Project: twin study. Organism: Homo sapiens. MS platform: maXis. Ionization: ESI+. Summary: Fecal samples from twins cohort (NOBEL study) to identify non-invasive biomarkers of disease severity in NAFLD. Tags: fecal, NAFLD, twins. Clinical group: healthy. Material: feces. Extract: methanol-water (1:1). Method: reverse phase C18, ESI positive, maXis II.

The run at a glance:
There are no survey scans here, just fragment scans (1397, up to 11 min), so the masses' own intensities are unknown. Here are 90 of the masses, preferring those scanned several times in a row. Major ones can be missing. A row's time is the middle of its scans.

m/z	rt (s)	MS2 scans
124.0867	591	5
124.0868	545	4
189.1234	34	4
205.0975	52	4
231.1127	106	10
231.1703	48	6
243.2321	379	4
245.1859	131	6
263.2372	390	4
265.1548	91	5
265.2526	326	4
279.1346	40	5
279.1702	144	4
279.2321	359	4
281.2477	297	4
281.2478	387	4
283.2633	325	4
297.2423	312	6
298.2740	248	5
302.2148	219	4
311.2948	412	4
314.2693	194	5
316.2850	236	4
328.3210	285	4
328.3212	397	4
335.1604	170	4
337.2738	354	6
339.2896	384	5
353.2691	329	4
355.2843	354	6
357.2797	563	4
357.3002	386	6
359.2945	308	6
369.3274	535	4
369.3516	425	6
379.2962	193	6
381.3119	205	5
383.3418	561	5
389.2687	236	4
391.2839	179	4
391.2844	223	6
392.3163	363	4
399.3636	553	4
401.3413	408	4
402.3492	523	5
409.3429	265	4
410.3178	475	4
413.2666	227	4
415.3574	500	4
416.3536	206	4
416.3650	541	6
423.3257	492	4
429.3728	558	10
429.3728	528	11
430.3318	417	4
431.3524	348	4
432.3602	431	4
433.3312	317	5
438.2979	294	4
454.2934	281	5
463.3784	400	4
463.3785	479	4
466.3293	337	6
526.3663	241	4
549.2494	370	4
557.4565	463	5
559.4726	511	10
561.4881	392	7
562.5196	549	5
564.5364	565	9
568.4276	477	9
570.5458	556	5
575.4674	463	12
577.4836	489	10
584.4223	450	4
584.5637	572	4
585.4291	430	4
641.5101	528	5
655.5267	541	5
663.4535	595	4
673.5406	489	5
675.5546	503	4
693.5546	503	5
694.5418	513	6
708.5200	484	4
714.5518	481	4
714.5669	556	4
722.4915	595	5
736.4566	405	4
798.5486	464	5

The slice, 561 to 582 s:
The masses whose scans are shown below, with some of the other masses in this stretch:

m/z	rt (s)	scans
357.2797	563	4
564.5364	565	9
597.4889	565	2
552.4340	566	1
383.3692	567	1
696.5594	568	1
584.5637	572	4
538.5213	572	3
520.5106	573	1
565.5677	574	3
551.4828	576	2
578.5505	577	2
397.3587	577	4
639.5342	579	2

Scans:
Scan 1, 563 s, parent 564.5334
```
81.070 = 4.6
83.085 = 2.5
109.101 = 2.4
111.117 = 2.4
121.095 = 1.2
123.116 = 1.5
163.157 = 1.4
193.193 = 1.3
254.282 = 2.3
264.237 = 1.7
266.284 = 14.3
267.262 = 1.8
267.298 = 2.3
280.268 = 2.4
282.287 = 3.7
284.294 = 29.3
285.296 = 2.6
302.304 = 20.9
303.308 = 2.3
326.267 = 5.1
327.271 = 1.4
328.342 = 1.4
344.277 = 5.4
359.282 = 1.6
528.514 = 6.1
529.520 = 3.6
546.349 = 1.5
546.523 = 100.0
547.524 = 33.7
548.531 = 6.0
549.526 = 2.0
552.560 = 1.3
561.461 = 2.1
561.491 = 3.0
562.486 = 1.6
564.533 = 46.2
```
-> Likely formula C36H69NO3 ([M+H]+, ion C36H70NO3+). Confidence 0.96. Likely class: Sphingolipids.
Peak assignments: 564.533: precursor; 546.523: C36H68NO2+ (loss of H2O); 528.514: C36H66NO+ (loss of 2 H2O); 302.304: C18H40NO2+; 284.294: C18H38NO+; 266.284: C18H36N+; 81.070: C6H9+

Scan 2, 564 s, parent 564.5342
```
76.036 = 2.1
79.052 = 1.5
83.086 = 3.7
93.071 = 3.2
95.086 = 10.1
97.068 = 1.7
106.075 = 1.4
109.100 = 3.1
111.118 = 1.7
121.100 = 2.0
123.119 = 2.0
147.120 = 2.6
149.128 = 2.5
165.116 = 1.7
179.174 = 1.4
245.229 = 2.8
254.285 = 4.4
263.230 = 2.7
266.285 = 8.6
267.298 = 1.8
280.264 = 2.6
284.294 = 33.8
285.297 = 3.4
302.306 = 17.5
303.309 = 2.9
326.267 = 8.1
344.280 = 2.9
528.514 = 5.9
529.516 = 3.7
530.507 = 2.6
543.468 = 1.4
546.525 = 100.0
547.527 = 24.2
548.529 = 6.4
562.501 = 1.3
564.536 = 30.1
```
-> Likely formula C36H69NO3 ([M+H]+, ion C36H70NO3+). Confidence 0.96.
Peak assignments: 564.536: precursor; 546.525: C36H68NO2+ (loss of H2O); 528.514: C36H66NO+ (loss of 2 H2O); 302.306: C18H40NO2+; 284.294: C18H38NO+; 266.285: C18H36N+; 254.285: C17H36N+; 95.086: C7H11+

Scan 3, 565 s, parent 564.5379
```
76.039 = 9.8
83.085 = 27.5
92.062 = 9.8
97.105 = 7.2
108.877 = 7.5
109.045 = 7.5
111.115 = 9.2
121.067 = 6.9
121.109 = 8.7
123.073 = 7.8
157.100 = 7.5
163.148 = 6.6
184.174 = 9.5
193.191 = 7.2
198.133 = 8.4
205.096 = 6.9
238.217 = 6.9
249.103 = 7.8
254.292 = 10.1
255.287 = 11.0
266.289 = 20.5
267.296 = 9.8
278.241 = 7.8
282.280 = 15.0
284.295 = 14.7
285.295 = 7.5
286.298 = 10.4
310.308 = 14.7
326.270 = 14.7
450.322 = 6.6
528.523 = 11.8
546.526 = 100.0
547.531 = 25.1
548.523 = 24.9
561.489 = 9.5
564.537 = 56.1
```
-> Ion formula probably C36H70NO3+. A better scan would help confirm this. Confidence 0.54.
Peak assignments: 564.537: precursor; 546.526: C36H68NO2+ (loss of H2O); 326.270: C19H36NO3+; 284.295: C18H38NO+; 282.280: C18H36NO+; 238.217: C15H28NO+; 163.148: C12H19+; 157.100: C12H13+; 83.085: C6H11+; 76.039: C2H6NO2+

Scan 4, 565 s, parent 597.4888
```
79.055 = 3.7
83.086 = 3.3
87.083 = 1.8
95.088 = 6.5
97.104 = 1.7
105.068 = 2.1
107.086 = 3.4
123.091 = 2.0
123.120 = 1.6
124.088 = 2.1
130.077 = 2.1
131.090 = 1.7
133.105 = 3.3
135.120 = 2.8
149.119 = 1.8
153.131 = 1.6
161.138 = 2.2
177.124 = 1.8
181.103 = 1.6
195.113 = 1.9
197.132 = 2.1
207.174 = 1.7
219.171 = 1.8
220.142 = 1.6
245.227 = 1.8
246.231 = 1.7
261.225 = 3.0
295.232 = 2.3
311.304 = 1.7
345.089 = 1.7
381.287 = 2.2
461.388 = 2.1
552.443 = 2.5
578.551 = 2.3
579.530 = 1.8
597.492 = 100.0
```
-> Small ions: 107.086 C8H11+, 83.086 C6H11+. Formula: undetermined. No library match.

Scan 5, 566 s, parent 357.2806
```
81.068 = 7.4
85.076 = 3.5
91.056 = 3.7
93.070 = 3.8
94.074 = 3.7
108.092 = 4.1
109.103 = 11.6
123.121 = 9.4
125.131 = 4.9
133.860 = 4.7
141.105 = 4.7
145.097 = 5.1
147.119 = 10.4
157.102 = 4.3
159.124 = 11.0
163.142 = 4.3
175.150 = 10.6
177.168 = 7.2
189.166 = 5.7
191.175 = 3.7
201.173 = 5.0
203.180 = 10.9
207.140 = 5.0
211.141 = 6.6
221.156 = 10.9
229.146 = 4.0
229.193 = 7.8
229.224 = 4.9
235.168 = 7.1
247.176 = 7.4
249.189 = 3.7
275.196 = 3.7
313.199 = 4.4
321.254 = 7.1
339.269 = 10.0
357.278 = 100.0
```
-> Ion formula probably C24H37O2+. A better scan would help confirm this.

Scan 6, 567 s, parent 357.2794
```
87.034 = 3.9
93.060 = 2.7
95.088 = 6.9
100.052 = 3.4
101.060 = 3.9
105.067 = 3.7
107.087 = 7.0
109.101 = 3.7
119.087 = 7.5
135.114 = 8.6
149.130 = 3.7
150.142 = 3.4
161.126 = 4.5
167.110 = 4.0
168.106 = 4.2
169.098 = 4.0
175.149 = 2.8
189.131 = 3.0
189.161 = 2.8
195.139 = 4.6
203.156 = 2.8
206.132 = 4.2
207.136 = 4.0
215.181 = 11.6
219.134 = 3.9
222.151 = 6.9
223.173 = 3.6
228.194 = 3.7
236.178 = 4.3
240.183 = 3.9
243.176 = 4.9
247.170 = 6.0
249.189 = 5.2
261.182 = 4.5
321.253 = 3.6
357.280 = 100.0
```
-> Ion formula probably C24H37O2+.

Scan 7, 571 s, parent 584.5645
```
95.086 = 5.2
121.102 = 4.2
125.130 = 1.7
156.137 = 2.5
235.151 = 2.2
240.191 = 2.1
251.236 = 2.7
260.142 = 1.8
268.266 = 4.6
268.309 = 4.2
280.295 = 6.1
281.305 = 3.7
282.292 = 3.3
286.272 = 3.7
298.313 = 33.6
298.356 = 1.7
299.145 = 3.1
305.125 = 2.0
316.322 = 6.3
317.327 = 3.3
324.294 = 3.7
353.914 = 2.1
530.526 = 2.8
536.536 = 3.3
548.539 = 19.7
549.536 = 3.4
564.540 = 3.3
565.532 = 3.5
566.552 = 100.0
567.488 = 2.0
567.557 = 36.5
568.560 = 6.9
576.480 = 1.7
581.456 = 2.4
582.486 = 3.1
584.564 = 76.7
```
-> The ion is C36H74NO4+. A better scan would help confirm this. Confidence 0.94.
Peak assignments: 584.564: precursor; 566.552: C36H72NO3+ (loss of H2O); 548.539: C36H70NO2+ (loss of 2 H2O); 316.322: C19H42NO2+; 95.086: C7H11+

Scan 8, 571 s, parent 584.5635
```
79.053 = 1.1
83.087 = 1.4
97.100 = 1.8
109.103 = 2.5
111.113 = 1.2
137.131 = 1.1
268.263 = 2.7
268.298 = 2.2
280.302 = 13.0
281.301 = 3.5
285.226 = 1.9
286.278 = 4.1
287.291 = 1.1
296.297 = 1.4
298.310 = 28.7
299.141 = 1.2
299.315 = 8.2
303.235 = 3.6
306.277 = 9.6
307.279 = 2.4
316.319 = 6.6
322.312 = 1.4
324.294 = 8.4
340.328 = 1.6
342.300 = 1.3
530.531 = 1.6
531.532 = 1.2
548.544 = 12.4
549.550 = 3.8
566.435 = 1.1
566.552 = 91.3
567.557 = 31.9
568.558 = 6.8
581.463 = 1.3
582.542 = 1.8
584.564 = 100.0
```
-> A weak lead: Cer 36:0;O3, C36H73NO4, [M+H]+. A better scan would help confirm this. Confidence 0.54.
Peak assignments: 584.564: precursor; 566.552: C36H72NO3+ (loss of H2O); 298.310: C19H40NO+

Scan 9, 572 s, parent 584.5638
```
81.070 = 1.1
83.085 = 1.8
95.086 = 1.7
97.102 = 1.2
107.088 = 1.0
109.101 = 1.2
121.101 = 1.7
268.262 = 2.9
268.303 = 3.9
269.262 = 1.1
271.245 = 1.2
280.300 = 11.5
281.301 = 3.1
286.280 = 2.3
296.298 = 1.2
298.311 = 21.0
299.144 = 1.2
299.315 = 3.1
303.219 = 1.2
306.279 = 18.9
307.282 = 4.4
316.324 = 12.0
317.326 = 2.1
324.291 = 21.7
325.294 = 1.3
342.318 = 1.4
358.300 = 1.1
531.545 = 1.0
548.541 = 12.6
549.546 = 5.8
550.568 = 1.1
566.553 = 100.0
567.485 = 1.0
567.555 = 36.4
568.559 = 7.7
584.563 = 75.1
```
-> Likely formula C36H73NO4 ([M+H]+, ion C36H74NO4+). Confidence 0.96. Likely class: Sphingolipids.
Peak assignments: 584.563: precursor; 566.553: C36H72NO3+ (loss of H2O); 548.541: C36H70NO2+ (loss of 2 H2O); 306.279: C20H36NO+; 298.311: C19H40NO+; 280.300: C19H38N+

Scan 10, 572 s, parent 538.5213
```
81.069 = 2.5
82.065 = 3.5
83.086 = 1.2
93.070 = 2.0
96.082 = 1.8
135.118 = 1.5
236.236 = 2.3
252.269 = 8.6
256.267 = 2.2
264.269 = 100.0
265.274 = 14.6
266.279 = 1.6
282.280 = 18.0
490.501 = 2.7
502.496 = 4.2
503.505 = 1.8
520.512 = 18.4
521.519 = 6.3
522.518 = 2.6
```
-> ceramide; Cer 18:1;O2/16:0; C34H67NO3; [M+H]+. Double-bond positions are not determined.
Peak assignments: 502.496: C34H64NO+ (loss of 2 H2O); 282.280: C18H36NO+; 264.269: C18H34N+; 252.269: C17H34N+

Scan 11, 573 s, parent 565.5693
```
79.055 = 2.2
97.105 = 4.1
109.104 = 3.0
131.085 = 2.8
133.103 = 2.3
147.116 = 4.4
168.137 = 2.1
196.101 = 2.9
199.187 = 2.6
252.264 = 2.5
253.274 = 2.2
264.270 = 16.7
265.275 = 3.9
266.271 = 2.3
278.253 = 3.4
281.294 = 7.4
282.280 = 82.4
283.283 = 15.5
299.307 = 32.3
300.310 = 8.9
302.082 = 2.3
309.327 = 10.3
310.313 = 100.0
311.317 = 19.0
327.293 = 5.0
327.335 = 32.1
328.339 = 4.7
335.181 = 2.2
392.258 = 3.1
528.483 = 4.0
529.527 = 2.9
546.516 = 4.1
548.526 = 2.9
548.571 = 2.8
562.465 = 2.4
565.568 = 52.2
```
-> The ion is C36H73N2O2+. A better scan would help confirm this.

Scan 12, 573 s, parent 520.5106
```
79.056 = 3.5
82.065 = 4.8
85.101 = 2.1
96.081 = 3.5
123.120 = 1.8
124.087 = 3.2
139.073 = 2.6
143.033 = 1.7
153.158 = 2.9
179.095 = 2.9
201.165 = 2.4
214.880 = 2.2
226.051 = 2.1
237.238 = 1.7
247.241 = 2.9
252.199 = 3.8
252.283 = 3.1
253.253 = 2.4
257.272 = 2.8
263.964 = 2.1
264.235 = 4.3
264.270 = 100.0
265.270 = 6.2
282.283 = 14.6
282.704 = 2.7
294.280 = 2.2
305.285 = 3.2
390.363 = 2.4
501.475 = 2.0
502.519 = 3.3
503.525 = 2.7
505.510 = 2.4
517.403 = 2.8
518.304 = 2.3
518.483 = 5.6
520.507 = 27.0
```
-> Comes out with scan 10, and together they fit one molecule, C34H67NO3, as [M+H]+ there and [M+H-H2O]+ here. That would make the ion C34H66NO2+.

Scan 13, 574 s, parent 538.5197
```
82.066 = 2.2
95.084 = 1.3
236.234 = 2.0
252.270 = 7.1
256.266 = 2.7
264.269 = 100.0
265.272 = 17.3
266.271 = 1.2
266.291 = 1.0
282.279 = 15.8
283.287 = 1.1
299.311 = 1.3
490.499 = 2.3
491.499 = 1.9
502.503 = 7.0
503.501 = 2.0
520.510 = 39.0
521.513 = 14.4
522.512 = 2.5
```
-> The fragments point to ceramide: Cer 18:1;O2/16:0, C34H67NO3, [M+H]+. Double-bond positions are not determined.
Peak assignments: 520.510: C34H66NO2+ (loss of H2O); 282.279: C18H36NO+; 264.269: C18H34N+

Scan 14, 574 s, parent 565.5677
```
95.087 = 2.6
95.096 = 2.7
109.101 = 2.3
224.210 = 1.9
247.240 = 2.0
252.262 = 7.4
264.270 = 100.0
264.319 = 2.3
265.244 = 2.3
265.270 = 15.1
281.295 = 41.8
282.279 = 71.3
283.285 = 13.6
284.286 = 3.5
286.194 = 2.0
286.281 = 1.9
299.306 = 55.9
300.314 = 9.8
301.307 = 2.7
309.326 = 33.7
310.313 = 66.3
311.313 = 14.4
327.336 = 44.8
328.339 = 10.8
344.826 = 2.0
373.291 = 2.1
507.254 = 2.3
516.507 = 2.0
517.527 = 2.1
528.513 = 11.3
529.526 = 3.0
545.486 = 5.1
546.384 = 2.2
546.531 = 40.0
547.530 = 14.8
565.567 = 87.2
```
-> Tentatively N-[2-(hexadecanoylamino)ethyl]octadecanamide, CCCCCCCCCCCCCCCCCC(=O)NCCNC(=O)CCCCCCCCCCCCCCC or a related isomer (C36H72N2O2, [M+H]+). Confidence 0.67.
Peak assignments: 565.567: precursor; 327.336: C20H43N2O+; 309.326: C20H41N2+; 299.306: C18H39N2O+; 282.279: C18H36NO+; 281.295: C18H37N2+; 264.270: C18H34N+

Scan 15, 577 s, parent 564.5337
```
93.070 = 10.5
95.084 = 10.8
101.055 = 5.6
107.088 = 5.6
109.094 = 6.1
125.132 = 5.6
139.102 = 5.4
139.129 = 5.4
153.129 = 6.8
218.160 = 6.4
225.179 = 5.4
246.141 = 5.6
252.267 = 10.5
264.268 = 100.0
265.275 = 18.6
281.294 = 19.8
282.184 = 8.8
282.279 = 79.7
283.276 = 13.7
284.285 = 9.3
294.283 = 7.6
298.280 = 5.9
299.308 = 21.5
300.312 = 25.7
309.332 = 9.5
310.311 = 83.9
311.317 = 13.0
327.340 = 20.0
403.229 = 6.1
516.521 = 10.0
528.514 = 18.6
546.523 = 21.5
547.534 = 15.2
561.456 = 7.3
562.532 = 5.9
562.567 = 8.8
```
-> Lipid: Cer 18:1;O2/18:1 (C36H69NO3, [M+H]+).
Peak assignments: 546.523: C36H68NO2+ (loss of H2O); 528.514: C36H66NO+ (loss of 2 H2O); 310.311: C20H40NO+; 282.279: C18H36NO+; 264.268: C18H34N+; 125.132: C9H17+; 93.070: C7H9+

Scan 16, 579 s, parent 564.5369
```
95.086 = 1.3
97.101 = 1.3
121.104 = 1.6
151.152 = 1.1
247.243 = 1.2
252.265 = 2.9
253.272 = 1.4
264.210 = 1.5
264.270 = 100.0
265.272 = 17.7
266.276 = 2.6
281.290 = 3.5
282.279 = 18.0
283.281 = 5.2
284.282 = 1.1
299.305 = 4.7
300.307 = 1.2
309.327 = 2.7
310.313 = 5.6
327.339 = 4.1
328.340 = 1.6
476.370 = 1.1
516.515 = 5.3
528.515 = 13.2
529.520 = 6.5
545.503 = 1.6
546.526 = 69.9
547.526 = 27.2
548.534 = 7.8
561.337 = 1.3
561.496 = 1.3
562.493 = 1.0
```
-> Level 3: Cer 18:1;O2/18:1 | C36H69NO3 | [M+H]+. Double-bond positions are not determined.
Peak assignments: 546.526: C36H68NO2+ (loss of H2O); 528.515: C36H66NO+ (loss of 2 H2O); 516.515: C35H66NO+ (loss of CH4O2); 282.279: C18H36NO+; 264.270: C18H34N+

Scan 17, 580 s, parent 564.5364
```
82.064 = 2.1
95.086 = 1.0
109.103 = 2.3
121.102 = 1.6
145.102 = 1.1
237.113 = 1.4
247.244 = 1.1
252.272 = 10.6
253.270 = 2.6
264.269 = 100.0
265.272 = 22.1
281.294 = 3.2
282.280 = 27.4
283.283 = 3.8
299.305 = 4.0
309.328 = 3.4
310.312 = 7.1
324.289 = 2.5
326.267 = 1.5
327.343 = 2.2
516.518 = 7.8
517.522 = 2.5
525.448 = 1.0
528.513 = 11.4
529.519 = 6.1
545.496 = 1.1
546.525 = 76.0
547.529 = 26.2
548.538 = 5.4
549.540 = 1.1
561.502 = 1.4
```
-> Level 3: Cer 18:1;O2/18:1 | C36H69NO3 | [M+H]+. Double-bond positions are not determined.
Peak assignments: 546.525: C36H68NO2+ (loss of H2O); 528.513: C36H66NO+ (loss of 2 H2O); 310.312: C20H40NO+; 282.280: C18H36NO+; 264.269: C18H34N+

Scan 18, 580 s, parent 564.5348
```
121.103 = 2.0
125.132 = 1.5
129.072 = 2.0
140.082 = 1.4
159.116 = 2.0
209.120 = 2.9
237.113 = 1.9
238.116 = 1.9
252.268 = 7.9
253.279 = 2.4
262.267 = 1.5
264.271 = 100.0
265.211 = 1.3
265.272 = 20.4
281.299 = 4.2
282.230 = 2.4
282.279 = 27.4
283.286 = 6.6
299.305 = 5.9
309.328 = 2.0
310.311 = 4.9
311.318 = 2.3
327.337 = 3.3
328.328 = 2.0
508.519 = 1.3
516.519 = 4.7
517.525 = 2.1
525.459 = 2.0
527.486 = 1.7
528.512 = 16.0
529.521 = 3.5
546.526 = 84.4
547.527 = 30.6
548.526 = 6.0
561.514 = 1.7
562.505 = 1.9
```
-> Cer 18:1;O2/18:1, C36H69NO3, [M+H]+; ceramide by its class-specific fragments. Double-bond positions are not determined.
Peak assignments: 546.526: C36H68NO2+ (loss of H2O); 528.512: C36H66NO+ (loss of 2 H2O); 310.311: C20H40NO+; 282.279: C18H36NO+; 252.268: C17H34N+

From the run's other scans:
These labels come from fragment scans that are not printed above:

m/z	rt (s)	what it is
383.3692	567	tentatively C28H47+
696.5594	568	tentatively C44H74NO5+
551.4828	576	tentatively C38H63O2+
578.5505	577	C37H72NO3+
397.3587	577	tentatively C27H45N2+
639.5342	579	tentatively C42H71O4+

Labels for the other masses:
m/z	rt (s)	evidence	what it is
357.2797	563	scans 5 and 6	tentatively C24H37O2+
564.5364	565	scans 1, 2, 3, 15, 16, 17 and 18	Cer 18:1;O2/18:1, C36H69NO3 [M+H]+
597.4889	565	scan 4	unknown
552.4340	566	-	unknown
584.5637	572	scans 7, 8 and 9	tentatively Cer 36:0;O3, C36H73NO4 [M+H]+
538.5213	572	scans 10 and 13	Cer 18:1;O2/16:0, C34H67NO3 [M+H]+
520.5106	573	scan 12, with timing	probably [M+H-H2O]+ of the molecule that gives 538.5213 (Cer 18:1;O2/16:0)
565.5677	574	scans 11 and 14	tentatively N-[2-(hexadecanoylamino)ethyl]octadecanamide or an isomer, C36H72N2O2 [M+H]+, usually a lab contaminant

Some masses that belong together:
- At 572 s, 2 masses probably come from one molecule, Cer 18:1;O2/16:0 (C34H67NO3): 538.5213 [M+H]+ and 520.5106 [M+H-H2O]+.